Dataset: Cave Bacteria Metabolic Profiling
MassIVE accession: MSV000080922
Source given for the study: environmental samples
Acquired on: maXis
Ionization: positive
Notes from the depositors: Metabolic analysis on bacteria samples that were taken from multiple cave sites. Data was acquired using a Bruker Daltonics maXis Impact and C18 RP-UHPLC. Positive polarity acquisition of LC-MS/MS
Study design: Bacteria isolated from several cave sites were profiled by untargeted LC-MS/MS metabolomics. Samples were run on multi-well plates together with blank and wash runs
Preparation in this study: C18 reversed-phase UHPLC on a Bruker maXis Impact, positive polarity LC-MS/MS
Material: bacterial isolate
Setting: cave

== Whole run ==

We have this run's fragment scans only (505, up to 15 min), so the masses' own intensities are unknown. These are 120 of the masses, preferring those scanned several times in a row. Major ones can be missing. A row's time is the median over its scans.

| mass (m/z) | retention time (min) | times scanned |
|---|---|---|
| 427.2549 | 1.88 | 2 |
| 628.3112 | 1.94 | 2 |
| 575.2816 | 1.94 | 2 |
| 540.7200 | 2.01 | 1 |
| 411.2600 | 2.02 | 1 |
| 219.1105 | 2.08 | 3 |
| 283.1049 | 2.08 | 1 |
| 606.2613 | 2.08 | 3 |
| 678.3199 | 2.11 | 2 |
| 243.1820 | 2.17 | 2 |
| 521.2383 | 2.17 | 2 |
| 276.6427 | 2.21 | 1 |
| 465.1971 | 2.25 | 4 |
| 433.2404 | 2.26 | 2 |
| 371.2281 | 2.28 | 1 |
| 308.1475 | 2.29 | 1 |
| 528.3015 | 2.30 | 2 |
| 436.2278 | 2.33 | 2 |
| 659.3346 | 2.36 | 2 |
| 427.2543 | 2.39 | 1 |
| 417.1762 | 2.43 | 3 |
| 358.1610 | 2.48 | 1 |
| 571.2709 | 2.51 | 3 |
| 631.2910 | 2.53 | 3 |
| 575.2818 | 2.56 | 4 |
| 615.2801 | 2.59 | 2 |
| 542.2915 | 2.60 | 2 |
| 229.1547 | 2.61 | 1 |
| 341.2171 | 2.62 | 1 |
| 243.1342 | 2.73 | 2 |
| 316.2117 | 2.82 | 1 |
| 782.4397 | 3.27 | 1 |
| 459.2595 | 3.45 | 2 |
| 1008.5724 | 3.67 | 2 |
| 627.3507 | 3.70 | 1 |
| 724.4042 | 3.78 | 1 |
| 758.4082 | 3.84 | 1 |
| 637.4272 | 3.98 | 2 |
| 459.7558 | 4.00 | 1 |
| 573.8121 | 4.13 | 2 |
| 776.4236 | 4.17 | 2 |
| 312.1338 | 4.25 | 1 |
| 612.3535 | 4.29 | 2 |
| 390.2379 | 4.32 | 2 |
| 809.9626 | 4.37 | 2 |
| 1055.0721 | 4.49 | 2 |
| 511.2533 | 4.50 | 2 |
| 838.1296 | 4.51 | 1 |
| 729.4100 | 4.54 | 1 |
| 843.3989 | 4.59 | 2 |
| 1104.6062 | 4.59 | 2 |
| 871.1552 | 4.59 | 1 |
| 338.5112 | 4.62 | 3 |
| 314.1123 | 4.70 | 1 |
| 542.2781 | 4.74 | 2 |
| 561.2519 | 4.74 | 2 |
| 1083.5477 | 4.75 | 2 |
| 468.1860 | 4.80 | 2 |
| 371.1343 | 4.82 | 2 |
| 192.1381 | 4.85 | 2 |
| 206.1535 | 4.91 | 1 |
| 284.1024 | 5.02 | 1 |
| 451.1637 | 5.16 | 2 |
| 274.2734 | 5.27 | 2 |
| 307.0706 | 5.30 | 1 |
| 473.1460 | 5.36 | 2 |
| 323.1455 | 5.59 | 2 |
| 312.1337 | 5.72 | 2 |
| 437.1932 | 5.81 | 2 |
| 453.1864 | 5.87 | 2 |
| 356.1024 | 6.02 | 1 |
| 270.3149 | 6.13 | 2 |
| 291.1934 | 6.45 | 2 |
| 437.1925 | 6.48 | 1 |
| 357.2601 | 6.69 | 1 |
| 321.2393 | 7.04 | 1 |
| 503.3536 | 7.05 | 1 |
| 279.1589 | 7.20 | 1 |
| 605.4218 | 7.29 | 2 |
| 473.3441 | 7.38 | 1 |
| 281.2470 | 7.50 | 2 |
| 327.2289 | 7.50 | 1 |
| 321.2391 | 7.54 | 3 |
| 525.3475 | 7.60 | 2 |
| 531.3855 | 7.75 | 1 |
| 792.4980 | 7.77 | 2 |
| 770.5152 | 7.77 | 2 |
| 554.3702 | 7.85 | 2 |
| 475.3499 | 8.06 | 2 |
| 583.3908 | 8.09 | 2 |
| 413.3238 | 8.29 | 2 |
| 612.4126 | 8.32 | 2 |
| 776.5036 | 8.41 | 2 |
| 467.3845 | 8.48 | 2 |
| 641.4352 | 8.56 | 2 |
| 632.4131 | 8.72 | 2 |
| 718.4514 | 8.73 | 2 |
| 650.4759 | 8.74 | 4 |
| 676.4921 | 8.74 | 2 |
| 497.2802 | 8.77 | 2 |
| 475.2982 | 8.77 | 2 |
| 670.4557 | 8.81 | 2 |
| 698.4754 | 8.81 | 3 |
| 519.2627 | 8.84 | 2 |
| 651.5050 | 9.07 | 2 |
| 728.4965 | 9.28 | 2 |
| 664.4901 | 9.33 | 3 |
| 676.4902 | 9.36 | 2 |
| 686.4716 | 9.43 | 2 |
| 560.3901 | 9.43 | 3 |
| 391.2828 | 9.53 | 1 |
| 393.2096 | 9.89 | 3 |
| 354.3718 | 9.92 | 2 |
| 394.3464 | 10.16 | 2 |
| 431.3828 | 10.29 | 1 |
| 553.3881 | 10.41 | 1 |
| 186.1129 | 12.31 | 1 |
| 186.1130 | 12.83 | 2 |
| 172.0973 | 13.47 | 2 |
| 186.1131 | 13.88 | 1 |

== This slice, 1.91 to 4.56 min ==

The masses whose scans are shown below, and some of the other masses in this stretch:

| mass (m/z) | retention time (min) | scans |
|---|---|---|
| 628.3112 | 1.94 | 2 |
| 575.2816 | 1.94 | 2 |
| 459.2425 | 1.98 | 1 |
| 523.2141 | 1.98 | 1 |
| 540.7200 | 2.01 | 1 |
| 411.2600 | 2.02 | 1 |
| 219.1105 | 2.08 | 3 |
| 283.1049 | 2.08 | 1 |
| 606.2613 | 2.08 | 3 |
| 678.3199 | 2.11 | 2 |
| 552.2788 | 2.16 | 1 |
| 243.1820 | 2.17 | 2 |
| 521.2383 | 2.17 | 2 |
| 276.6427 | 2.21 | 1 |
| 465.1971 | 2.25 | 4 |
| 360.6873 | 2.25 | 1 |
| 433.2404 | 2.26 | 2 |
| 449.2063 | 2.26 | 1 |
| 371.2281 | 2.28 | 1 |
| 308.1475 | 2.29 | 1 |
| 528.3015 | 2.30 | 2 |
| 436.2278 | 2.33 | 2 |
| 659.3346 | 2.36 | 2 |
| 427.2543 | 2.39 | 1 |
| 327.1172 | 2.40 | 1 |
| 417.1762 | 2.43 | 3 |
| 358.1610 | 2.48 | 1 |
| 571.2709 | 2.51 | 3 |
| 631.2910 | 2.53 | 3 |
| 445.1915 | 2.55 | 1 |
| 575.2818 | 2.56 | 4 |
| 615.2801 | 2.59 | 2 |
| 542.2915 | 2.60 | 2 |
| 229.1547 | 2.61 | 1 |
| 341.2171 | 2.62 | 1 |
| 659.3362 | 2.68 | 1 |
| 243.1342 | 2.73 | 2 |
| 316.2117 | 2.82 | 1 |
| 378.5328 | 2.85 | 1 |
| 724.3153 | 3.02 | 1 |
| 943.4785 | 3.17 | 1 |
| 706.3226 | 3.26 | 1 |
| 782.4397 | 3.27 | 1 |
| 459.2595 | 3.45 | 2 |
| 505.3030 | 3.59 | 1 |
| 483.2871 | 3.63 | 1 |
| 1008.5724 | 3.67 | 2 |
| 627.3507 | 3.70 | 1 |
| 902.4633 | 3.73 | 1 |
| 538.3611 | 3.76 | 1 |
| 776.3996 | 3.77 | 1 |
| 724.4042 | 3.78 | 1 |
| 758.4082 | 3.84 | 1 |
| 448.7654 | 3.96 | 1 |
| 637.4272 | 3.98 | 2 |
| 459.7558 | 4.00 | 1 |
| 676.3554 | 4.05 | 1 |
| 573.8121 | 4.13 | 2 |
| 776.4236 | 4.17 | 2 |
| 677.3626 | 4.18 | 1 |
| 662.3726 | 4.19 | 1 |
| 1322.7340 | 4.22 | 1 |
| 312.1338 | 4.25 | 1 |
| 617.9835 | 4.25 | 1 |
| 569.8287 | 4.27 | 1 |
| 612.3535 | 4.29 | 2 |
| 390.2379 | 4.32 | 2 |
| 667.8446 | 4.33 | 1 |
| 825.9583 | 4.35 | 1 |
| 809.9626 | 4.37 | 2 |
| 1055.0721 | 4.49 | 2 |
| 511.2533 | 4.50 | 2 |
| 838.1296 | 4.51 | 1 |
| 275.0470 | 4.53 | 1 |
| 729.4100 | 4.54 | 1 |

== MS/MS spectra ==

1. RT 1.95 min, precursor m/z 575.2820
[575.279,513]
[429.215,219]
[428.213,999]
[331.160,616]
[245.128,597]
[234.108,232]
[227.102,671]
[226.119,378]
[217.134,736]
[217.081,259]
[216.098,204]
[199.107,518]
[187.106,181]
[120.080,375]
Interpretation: [M+H]+ of C27H38N6O8; probably NC(=O)CCC(NC(=O)C1CCCN1C(=O)C1CCCN1C(=O)C(N)Cc1ccccc1)C(=O)NC(CO)C(=O)O or a near isomer.
Assigned peaks:
m/z 575.279 precursor
m/z 245.128 C14H17N2O2+
m/z 234.108 C8H16N3O5+
m/z 226.119 C10H16N3O3+
m/z 217.134 C13H17N2O+
m/z 216.098 C8H14N3O4+
m/z 199.107 C9H15N2O3+
m/z 120.080 C8H10N+

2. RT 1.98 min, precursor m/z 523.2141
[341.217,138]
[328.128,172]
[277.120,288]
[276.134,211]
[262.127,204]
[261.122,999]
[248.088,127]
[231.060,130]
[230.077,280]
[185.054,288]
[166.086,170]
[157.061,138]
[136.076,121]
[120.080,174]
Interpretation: Ion C22H31N6O9+, likely [M+H]+ of C22H30N6O9; structure open.
Assigned peaks:
m/z 248.088 C8H14N3O6+
m/z 230.077 C8H12N3O5+
m/z 166.086 C9H12NO2+
m/z 157.061 C6H9N2O3+
m/z 136.076 C8H10NO+
m/z 120.080 C8H10N+
Candidates for C22H30N6O9 [M+H]+, with the chance of each:
NC(=O)CCC(NC(=O)C(CC(=O)O)NC(=O)C(N)CC(N)=O)C(=O)NC(Cc1ccccc1)C(=O)O (in silico) (15%)
not listed (85%)

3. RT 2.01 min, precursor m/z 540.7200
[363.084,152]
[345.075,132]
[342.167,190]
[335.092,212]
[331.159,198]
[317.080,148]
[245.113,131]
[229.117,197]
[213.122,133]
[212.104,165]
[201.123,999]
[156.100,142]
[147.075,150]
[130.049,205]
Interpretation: By mass alone: 147.075 C5H11N2O3+. No confident formula. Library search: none.

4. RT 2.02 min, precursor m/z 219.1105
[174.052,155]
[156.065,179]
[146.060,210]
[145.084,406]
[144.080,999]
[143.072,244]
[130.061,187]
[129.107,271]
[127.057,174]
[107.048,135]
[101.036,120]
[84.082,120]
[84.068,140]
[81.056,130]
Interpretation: Tentative composition C12H15N2O2+. A better scan would help confirm this. Much of the strong signal is not assigned to this ion.

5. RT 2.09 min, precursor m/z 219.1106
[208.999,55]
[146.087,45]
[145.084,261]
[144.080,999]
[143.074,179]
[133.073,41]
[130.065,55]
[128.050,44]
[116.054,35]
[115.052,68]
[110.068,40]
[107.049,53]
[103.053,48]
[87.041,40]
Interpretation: Ion C12H15N2O2+, likely [M+H]+ of C12H14N2O2; structure open. A better scan would help confirm this.
Assigned peaks:
m/z 144.080 C10H10N+ (loss of C2H5NO2)
m/z 130.065 C9H8N+ (loss of C3H7NO2)
m/z 128.050 C9H6N+ (loss of C3H9NO2)
m/z 107.049 C7H7O+
m/z 103.053 C8H7+

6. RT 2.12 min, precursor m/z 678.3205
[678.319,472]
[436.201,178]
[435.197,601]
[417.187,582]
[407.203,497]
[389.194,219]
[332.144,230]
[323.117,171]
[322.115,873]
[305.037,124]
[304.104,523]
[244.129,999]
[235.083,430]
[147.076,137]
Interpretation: Tentative composition C29H44N9O10+.
Assigned peaks:
m/z 678.319 precursor
m/z 147.076 C5H11N2O3+

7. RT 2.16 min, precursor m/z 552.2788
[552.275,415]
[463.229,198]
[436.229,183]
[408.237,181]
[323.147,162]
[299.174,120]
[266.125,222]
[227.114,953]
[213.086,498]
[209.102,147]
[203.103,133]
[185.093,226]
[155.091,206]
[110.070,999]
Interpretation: Tentative composition C22H39N7NaO8+. This ion alone may not settle the call.

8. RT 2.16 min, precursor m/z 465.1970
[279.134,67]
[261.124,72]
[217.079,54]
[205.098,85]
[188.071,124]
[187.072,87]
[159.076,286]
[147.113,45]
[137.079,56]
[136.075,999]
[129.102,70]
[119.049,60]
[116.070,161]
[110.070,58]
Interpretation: Ion C21H29N4O8+, likely [M+H]+ of C21H28N4O8; structure open. A better scan would help confirm this.
Assigned peaks:
m/z 279.134 C14H19N2O4+
m/z 261.124 C14H17N2O3+
m/z 205.098 C11H13N2O2+
m/z 188.071 C11H10NO2+
m/z 187.072 C7H11N2O4+
m/z 159.076 C6H11N2O3+
m/z 147.113 C6H15N2O2+
m/z 136.075 C8H10NO+
m/z 129.102 C6H13N2O+
m/z 119.049 C8H7O+
m/z 116.070 C5H10NO2+
m/z 110.070 C5H8N3+

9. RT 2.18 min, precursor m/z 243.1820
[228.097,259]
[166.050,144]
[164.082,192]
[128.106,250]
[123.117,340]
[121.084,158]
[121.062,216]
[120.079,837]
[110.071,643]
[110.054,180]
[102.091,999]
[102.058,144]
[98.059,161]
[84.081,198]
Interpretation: By mass alone: 84.081 C5H10N+. Often a marker: 84.081 (lysine or pipecolate immonium); isomers are possible. Tentative formulas, best first: C11H23N4O2+, score 0.10. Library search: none.

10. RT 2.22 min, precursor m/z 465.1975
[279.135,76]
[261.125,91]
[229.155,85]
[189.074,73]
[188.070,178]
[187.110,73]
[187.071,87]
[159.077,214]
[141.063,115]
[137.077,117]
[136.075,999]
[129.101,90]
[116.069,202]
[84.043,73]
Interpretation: Ion C21H29N4O8+, likely [M+H]+ of C21H28N4O8; structure open. A better scan would help confirm this.
Assigned peaks:
m/z 279.135 C14H19N2O4+
m/z 229.155 C11H21N2O3+
m/z 188.070 C11H10NO2+
m/z 187.071 C7H11N2O4+
m/z 159.077 C6H11N2O3+
m/z 136.075 C8H10NO+
m/z 129.101 C6H13N2O+

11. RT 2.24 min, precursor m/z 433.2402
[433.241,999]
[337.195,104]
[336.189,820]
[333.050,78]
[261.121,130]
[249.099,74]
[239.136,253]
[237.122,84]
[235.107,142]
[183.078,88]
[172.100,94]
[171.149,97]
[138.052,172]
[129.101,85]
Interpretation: Ion C20H34N4NaO5+, likely [M+Na]+ of C20H34N4O5; structure open. A better scan would help confirm this.
Assigned peaks:
m/z 433.241 precursor
m/z 171.149 C9H19N2O+
m/z 129.101 C6H13N2O+
Candidates for C20H34N4O5 [M+Na]+, with the chance of each:
CC(C)C(N)C(=O)NC(C(=O)N1CCCC1C(=O)N1CCCC1C(=O)O)C(C)C (18%)
not listed (82%)

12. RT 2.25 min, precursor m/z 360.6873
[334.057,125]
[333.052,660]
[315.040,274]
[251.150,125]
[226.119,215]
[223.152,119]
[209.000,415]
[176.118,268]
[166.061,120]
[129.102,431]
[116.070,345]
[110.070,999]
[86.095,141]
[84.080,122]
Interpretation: By mass alone: 116.070 C5H10NO2+, 86.095 C5H12N+, 84.080 C5H10N+. No confident formula. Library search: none.

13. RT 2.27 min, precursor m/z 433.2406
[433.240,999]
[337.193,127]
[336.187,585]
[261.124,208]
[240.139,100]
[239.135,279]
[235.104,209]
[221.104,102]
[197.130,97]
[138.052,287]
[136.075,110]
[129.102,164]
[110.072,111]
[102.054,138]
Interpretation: Ion C20H34N4NaO5+, likely [M+Na]+ of C20H34N4O5; structure open. A better scan would help confirm this.
Assigned peaks:
m/z 433.240 precursor
m/z 336.187 C15H27N3NaO4+ (loss of C5H7NO)
m/z 136.075 C8H10NO+
m/z 129.102 C6H13N2O+
m/z 110.072 C5H8N3+
m/z 102.054 C4H8NO2+
Candidates for C20H34N4O5 [M+Na]+, with the chance of each:
CC(C)C(N)C(=O)NC(C(=O)N1CCCC1C(=O)N1CCCC1C(=O)O)C(C)C (34%)
not listed (66%)

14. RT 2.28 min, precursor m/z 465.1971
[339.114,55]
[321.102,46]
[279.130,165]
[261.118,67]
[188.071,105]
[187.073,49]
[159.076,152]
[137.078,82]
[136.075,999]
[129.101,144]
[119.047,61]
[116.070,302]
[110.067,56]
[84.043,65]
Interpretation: Ion C21H29N4O8+, likely [M+H]+ of C21H28N4O8; structure open. A better scan would help confirm this.
Assigned peaks:
m/z 321.102 C10H17N4O8+
m/z 279.130 C9H19N4O6+
m/z 261.118 C9H17N4O5+
m/z 188.071 C11H10NO2+
m/z 159.076 C6H11N2O3+
m/z 136.075 C8H10NO+
m/z 129.101 C6H13N2O+
m/z 119.047 C3H7N2O3+
m/z 116.070 C5H10NO2+

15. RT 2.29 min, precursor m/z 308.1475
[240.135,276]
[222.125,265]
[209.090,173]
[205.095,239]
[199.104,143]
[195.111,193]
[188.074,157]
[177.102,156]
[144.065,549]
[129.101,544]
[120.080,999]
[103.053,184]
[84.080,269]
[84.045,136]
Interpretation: By mass alone: 84.080 C5H10N+. Often a marker: 84.080 (lysine or pipecolate immonium); isomers are possible. No confident formula. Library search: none.

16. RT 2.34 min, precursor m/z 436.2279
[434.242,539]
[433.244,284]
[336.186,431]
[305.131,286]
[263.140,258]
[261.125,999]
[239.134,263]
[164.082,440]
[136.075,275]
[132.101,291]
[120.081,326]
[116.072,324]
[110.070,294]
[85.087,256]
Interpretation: By mass alone: 116.072 C5H10NO2+. No confident formula. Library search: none.

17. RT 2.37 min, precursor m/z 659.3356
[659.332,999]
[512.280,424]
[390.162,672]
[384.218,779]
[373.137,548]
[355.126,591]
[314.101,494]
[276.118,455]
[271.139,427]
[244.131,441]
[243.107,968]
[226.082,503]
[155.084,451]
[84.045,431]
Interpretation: Ion C27H47N8O11+, likely [M+H]+ of C27H46N8O11; structure open. A better scan would help confirm this.
Assigned peaks:
m/z 659.332 precursor
m/z 373.137 C14H21N4O8+
m/z 155.084 C12H11+
m/z 84.045 C4H6NO+
Candidates for C27H46N8O11 [M+H]+, with the chance of each:
CCC(C)C(N)C(=O)NCC(=O)NC(C(=O)NC(CC(N)=O)C(=O)NC(CCC(N)=O)C(=O)NC(CCC(=O)O)C(=O)O)C(C)C (in silico) (13%)
not listed (87%)

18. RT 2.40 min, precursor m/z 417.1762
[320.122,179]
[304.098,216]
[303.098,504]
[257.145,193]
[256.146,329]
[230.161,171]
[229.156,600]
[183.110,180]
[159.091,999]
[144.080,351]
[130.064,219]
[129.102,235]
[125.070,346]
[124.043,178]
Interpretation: Tentatively O=C(O)CC(NC(=O)C(Cc1c[nH]c2ccccc12)NC(=O)C1CCCN1)C(=O)O or a related isomer (C20H24N4O6, [M+H]+).
Assigned peaks:
m/z 320.122 C15H18N3O5+ (loss of C5H7NO)
m/z 304.098 C19H14NO3+
m/z 303.098 C15H15N2O5+
m/z 256.146 C15H18N3O+
m/z 183.110 C4H15N4O4+
m/z 159.091 C10H11N2+
m/z 144.080 C10H10N+
m/z 130.064 C9H8N+
m/z 129.102 C6H13N2O+
m/z 125.070 C6H9N2O+

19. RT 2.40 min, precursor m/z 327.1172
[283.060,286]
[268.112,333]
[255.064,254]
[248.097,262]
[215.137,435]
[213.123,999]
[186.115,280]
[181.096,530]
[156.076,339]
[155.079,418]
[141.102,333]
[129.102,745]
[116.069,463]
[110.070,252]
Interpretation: By mass alone: 116.069 C5H10NO2+. No confident formula. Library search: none.

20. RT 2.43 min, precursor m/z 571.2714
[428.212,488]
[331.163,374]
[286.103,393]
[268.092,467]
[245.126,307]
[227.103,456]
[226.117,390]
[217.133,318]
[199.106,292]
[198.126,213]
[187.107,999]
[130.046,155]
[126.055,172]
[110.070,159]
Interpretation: Ion C24H39N6O10+, likely [M+H]+ of C24H38N6O10; structure open. A better scan would help confirm this.
Assigned peaks:
m/z 428.212 C18H30N5O7+
m/z 286.103 C11H16N3O6+
m/z 217.133 C13H17N2O+
m/z 187.107 C8H15N2O3+
m/z 126.055 C6H8NO2+
m/z 110.070 C5H8N3+

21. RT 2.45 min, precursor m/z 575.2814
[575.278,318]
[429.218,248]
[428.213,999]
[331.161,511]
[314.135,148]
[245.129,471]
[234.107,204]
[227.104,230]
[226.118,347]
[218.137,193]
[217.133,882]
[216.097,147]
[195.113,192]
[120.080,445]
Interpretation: [M+H]+ of C27H38N6O8; probably NC(=O)CCC(NC(=O)C1CCCN1C(=O)C1CCCN1C(=O)C(N)Cc1ccccc1)C(=O)NC(CO)C(=O)O or a near isomer.
Assigned peaks:
m/z 575.278 precursor
m/z 245.129 C14H17N2O2+
m/z 234.107 C8H16N3O5+
m/z 226.118 C10H16N3O3+
m/z 217.133 C13H17N2O+
m/z 216.097 C8H14N3O4+
m/z 195.113 C10H15N2O2+
m/z 120.080 C8H10N+

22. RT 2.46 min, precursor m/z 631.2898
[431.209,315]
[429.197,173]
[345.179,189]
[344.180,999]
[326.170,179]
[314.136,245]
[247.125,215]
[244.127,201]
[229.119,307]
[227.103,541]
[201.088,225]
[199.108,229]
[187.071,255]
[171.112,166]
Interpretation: Ion C26H43N6O12+, likely [M+H]+ of C26H42N6O12; structure open. A better scan would help confirm this.
Assigned peaks:
m/z 247.125 C17H15N2+
m/z 199.108 C9H15N2O3+
m/z 171.112 C8H15N2O2+

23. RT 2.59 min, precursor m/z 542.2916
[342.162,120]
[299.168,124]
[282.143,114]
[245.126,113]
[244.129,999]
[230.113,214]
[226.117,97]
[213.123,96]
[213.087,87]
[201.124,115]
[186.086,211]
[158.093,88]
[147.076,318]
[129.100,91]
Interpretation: Ion C23H40N7O8+, likely [M+H]+ of C23H39N7O8; structure open. A better scan would help confirm this.
Assigned peaks:
m/z 342.162 C10H24N5O8+
m/z 245.126 C9H17N4O4+
m/z 213.123 C10H17N2O3+
m/z 201.124 C9H17N2O3+
m/z 158.093 C6H12N3O2+
m/z 147.076 C5H11N2O3+
Candidates for C23H39N7O8 [M+H]+, with the chance of each:
CC(C)CC(NC(=O)CNC(=O)C(N)CCC(N)=O)C(=O)N1CCCC1C(=O)NC(CCC(N)=O)C(=O)O (in silico) (8%)
CCC(C)C(NC(=O)CNC(=O)C(N)CCC(N)=O)C(=O)N1CCCC1C(=O)NC(CCC(N)=O)C(=O)O (in silico) (3%)
not listed (89%)

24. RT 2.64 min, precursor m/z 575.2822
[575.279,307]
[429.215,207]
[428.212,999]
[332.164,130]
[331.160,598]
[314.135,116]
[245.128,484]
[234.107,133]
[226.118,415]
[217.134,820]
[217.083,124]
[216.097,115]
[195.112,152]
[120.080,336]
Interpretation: [M+H]+ of C27H38N6O8; probably NC(=O)CCC(NC(=O)C1CCCN1C(=O)C1CCCN1C(=O)C(N)Cc1ccccc1)C(=O)NC(CO)C(=O)O or a near isomer.
Assigned peaks:
m/z 575.279 precursor
m/z 245.128 C14H17N2O2+
m/z 234.107 C8H16N3O5+
m/z 226.118 C10H16N3O3+
m/z 217.134 C13H17N2O+
m/z 216.097 C8H14N3O4+
m/z 195.112 C10H15N2O2+
m/z 120.080 C8H10N+

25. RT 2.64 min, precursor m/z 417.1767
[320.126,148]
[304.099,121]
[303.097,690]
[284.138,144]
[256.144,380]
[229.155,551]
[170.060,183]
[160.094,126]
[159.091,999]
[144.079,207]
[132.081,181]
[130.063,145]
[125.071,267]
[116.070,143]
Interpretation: [M+H]+ of C20H24N4O6; probably O=C(O)CC(NC(=O)C(Cc1c[nH]c2ccccc12)NC(=O)C1CCCN1)C(=O)O or a near isomer.
Assigned peaks:
m/z 320.126 C15H18N3O5+ (loss of C5H7NO)
m/z 303.097 C15H15N2O5+
m/z 284.138 C16H18N3O2+
m/z 256.144 C15H18N3O+
m/z 170.060 C11H8NO+
m/z 159.091 C10H11N2+
m/z 144.079 C10H10N+
m/z 132.081 C9H10N+
m/z 125.071 C6H9N2O+
m/z 116.070 C5H10NO2+

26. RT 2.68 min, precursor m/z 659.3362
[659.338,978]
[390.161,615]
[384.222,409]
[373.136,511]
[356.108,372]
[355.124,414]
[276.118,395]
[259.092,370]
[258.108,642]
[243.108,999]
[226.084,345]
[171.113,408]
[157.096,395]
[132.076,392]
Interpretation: Ion C27H47N8O11+, likely [M+H]+ of C27H46N8O11; structure open.
Assigned peaks:
m/z 659.338 precursor
m/z 171.113 C8H15N2O2+
m/z 132.076 C4H10N3O2+
Candidates for C27H46N8O11 [M+H]+, with the chance of each:
CCC(C)C(N)C(=O)NCC(=O)NC(C(=O)NC(CC(N)=O)C(=O)NC(CCC(N)=O)C(=O)NC(CCC(=O)O)C(=O)O)C(C)C (in silico) (16%)
not listed (84%)

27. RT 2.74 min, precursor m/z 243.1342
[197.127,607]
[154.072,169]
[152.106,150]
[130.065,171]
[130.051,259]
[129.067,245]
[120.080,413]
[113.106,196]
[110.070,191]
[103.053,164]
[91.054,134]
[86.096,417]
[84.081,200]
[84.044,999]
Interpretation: Ion C11H19N2O4+, likely [M+H]+ of C11H18N2O4; structure open.
Assigned peaks:
m/z 197.127 C10H17N2O2+ (loss of CH2O2)
m/z 152.106 C9H14NO+ (loss of C2H5NO3)
m/z 130.065 C9H8N+
m/z 130.051 C5H8NO3+
m/z 129.067 C5H9N2O2+
m/z 120.080 C8H10N+
m/z 113.106 C6H13N2+
m/z 103.053 C8H7+
m/z 91.054 C7H7+
m/z 86.096 C5H12N+
m/z 84.081 C5H10N+
m/z 84.044 C4H6NO+
Candidates for C11H18N2O4 [M+H]+, with the chance of each:
Pyroglutamylleucine, CC(C)CC(NC(=O)C1CCC(=O)N1)C(=O)O (15%)
not listed (85%)

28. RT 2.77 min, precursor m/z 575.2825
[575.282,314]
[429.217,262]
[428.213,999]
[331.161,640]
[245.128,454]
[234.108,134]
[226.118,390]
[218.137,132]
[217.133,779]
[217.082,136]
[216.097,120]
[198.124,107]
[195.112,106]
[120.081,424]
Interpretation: [M+H]+ of C27H38N6O8; probably NC(=O)CCC(NC(=O)C1CCCN1C(=O)C1CCCN1C(=O)C(N)Cc1ccccc1)C(=O)NC(CO)C(=O)O or a near isomer.
Assigned peaks:
m/z 575.282 precursor
m/z 245.128 C14H17N2O2+
m/z 234.108 C8H16N3O5+
m/z 226.118 C10H16N3O3+
m/z 217.133 C13H17N2O+
m/z 198.124 C9H16N3O2+
m/z 195.112 C10H15N2O2+
m/z 120.081 C8H10N+

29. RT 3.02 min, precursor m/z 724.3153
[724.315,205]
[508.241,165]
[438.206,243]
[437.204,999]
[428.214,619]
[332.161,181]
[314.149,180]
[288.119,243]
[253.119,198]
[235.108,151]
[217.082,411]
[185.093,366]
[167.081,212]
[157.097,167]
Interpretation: Ion C31H46N7O13+, likely [M+H]+ of C31H45N7O13; structure open.
Assigned peaks:
m/z 724.315 precursor
m/z 235.108 C12H15N2O3+
m/z 185.093 C8H13N2O3+
m/z 167.081 C8H11N2O2+
m/z 157.097 C7H13N2O2+
Candidates for C31H45N7O13 [M+H]+, with the chance of each:
CC(NC(=O)C(CCC(=O)O)NC(=O)C(N)CO)C(=O)N1CCCC1C(=O)NC(CO)C(=O)NC(Cc1ccccc1)C(=O)NC(CO)C(=O)O (in silico) (16%)
CC(NC(=O)C(CO)NC(=O)C(N)CCC(=O)O)C(=O)N1CCCC1C(=O)NC(CO)C(=O)NC(Cc1ccccc1)C(=O)NC(CO)C(=O)O (in silico) (4%)
not listed (80%)

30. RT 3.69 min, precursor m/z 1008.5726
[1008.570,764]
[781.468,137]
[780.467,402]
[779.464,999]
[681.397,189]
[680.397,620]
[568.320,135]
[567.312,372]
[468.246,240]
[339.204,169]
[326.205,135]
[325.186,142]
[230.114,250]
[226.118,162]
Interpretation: Tentatively CCC(C)C(NC(=O)C(CCC(=O)O)NC(=O)C(CC(C)C)NC(=O)C(CCC(N)=O)NC(=O)C1CCCN1C(=O)C(N)C(C)C)C(=O)NC(C(=O)N1CCCC1C(=O)NC(CC(N)=O)C(=O)O)C(C)C or a related isomer (C46H77N11O14, [M+H]+).

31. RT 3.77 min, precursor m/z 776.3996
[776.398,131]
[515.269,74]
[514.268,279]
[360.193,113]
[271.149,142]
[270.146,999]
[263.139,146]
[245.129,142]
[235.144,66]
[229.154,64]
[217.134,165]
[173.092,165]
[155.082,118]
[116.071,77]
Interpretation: Tentatively CC(C)C(N)C(=O)NC(Cc1ccc(O)cc1)C(=O)N1CCCC1C(=O)NC(Cc1ccccc1)C(=O)N1CCCC1C(=O)NCC(=O)N1CCCC1C(=O)O or a related isomer (C40H53N7O9, [M+H]+).
Assigned peaks:
m/z 776.398 precursor
m/z 263.139 C14H19N2O3+
m/z 245.129 C14H17N2O2+
m/z 235.144 C13H19N2O2+
m/z 229.154 C11H21N2O3+
m/z 217.134 C13H17N2O+
m/z 173.092 C7H13N2O3+
m/z 155.082 C7H11N2O2+
m/z 116.071 C5H10NO2+
Candidates for C40H53N7O9 [M+H]+, with the chance of each:
CC(C)C(N)C(=O)NC(Cc1ccc(O)cc1)C(=O)N1CCCC1C(=O)NC(Cc1ccccc1)C(=O)N1CCCC1C(=O)NCC(=O)N1CCCC1C(=O)O (10%)
CC(C)C(NC(=O)C(N)Cc1ccc(O)cc1)C(=O)N1CCCC1C(=O)NC(Cc1ccccc1)C(=O)N1CCCC1C(=O)NCC(=O)N1CCCC1C(=O)O (in silico) (3%)
not listed (87%)

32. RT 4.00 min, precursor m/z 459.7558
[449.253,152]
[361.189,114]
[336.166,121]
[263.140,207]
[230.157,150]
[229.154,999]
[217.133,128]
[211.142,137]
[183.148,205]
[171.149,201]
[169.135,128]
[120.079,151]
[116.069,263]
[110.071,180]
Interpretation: No confident formula. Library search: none.

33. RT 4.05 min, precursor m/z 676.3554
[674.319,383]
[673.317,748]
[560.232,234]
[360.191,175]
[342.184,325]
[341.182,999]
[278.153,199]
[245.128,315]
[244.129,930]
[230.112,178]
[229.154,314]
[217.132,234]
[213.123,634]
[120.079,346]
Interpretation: No confident formula. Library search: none.

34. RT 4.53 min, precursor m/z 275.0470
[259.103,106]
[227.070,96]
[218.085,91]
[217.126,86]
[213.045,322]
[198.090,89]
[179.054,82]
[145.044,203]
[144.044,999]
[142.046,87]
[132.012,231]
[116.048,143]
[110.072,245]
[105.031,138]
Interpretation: Tentative formulas, best first: C13H11N2O3S+, score 0.21. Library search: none.

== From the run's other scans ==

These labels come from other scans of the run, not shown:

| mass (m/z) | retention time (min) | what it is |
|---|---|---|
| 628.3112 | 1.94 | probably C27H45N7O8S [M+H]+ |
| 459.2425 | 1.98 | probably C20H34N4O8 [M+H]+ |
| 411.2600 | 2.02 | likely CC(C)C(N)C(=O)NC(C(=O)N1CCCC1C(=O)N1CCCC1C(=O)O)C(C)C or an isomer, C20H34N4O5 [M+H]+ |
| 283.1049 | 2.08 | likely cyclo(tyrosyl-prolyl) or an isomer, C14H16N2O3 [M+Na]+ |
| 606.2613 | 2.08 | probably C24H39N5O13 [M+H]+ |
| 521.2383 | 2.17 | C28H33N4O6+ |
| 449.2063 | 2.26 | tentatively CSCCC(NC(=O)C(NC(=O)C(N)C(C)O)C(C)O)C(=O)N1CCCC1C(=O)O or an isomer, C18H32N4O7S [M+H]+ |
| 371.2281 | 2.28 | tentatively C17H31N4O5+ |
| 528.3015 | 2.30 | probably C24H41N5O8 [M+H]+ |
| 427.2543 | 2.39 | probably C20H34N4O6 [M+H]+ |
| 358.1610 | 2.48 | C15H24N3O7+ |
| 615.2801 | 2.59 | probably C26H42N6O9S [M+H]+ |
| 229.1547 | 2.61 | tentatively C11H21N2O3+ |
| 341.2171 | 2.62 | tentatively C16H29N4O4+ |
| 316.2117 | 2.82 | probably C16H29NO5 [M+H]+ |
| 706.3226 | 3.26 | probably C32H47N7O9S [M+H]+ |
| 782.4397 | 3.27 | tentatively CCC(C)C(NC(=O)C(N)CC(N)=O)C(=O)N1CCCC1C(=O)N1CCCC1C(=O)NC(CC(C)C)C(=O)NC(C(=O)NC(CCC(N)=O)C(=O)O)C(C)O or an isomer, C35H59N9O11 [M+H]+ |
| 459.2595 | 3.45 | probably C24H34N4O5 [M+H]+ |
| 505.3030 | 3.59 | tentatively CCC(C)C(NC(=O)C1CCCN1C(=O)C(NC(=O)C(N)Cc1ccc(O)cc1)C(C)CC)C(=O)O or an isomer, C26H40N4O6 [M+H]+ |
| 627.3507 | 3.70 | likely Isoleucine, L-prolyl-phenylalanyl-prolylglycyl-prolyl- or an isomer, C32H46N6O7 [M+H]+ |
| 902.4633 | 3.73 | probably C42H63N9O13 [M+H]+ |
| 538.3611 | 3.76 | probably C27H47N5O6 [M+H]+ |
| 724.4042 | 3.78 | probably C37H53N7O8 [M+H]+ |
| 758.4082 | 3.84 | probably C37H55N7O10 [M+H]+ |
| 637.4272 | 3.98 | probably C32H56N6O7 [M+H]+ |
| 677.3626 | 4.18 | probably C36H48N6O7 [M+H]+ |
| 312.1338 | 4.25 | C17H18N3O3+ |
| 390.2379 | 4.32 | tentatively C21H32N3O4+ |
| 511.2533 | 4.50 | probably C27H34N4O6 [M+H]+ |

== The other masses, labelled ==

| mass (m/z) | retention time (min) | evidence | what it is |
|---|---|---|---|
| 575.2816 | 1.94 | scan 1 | likely NC(=O)CCC(NC(=O)C1CCCN1C(=O)C1CCCN1C(=O)C(N)Cc1ccccc1)C(=O)NC(CO)C(=O)O or an isomer, C27H38N6O8 [M+H]+ |
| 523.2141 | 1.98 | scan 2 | probably C22H30N6O9 [M+H]+ |
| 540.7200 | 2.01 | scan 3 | unassigned |
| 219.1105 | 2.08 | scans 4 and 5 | probably C12H14N2O2 [M+H]+ |
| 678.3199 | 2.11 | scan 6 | tentatively C29H44N9O10+ |
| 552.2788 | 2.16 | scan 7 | tentatively C22H39N7NaO8+ |
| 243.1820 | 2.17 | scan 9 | unassigned |
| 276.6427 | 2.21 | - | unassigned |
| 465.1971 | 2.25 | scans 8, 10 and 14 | probably C21H28N4O8 [M+H]+ |
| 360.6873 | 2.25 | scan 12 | unassigned |
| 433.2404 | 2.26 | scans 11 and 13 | probably C20H34N4O5 [M+Na]+ |
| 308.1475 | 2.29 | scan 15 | unassigned |
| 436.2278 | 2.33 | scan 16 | unassigned |
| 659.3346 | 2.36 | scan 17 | probably C27H46N8O11 [M+H]+ |
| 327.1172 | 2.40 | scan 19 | unassigned |
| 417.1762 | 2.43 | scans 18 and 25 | likely O=C(O)CC(NC(=O)C(Cc1c[nH]c2ccccc12)NC(=O)C1CCCN1)C(=O)O or an isomer, C20H24N4O6 [M+H]+ |
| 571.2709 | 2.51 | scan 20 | probably C24H38N6O10 [M+H]+ |
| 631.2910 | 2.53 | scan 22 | probably C26H42N6O12 [M+H]+ |
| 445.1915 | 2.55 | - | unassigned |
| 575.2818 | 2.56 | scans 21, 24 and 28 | likely NC(=O)CCC(NC(=O)C1CCCN1C(=O)C1CCCN1C(=O)C(N)Cc1ccccc1)C(=O)NC(CO)C(=O)O or an isomer, C27H38N6O8 [M+H]+ |
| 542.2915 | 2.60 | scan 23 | probably C23H39N7O8 [M+H]+ |
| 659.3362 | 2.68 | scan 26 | probably C27H46N8O11 [M+H]+ |
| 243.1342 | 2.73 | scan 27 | probably C11H18N2O4 [M+H]+ |
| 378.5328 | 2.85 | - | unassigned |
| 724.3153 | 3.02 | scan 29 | probably C31H45N7O13 [M+H]+ |
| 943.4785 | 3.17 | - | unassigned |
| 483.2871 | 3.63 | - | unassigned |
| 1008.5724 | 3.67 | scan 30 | tentatively CCC(C)C(NC(=O)C(CCC(=O)O)NC(=O)C(CC(C)C)NC(=O)C(CCC(N)=O)NC(=O)C1CCCN1C(=O)C(N)C(C)C)C(=O)NC(C(=O)N1CCCC1C(=O)NC(CC(N)=O)C(=O)O)C(C)C or an isomer, C46H77N11O14 [M+H]+ |
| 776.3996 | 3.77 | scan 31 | tentatively CC(C)C(N)C(=O)NC(Cc1ccc(O)cc1)C(=O)N1CCCC1C(=O)NC(Cc1ccccc1)C(=O)N1CCCC1C(=O)NCC(=O)N1CCCC1C(=O)O or an isomer, C40H53N7O9 [M+H]+ |
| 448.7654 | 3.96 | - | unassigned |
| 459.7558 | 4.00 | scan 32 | unassigned |
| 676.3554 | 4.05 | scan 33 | unassigned |
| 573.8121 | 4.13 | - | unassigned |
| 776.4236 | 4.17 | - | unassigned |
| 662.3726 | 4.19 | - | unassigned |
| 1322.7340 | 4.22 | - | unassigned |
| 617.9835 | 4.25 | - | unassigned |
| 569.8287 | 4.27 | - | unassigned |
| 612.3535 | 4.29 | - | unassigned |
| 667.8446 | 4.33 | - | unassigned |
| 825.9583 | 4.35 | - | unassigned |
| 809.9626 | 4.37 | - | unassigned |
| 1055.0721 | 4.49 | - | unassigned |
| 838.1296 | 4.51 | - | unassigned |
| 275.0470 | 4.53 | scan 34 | unassigned |
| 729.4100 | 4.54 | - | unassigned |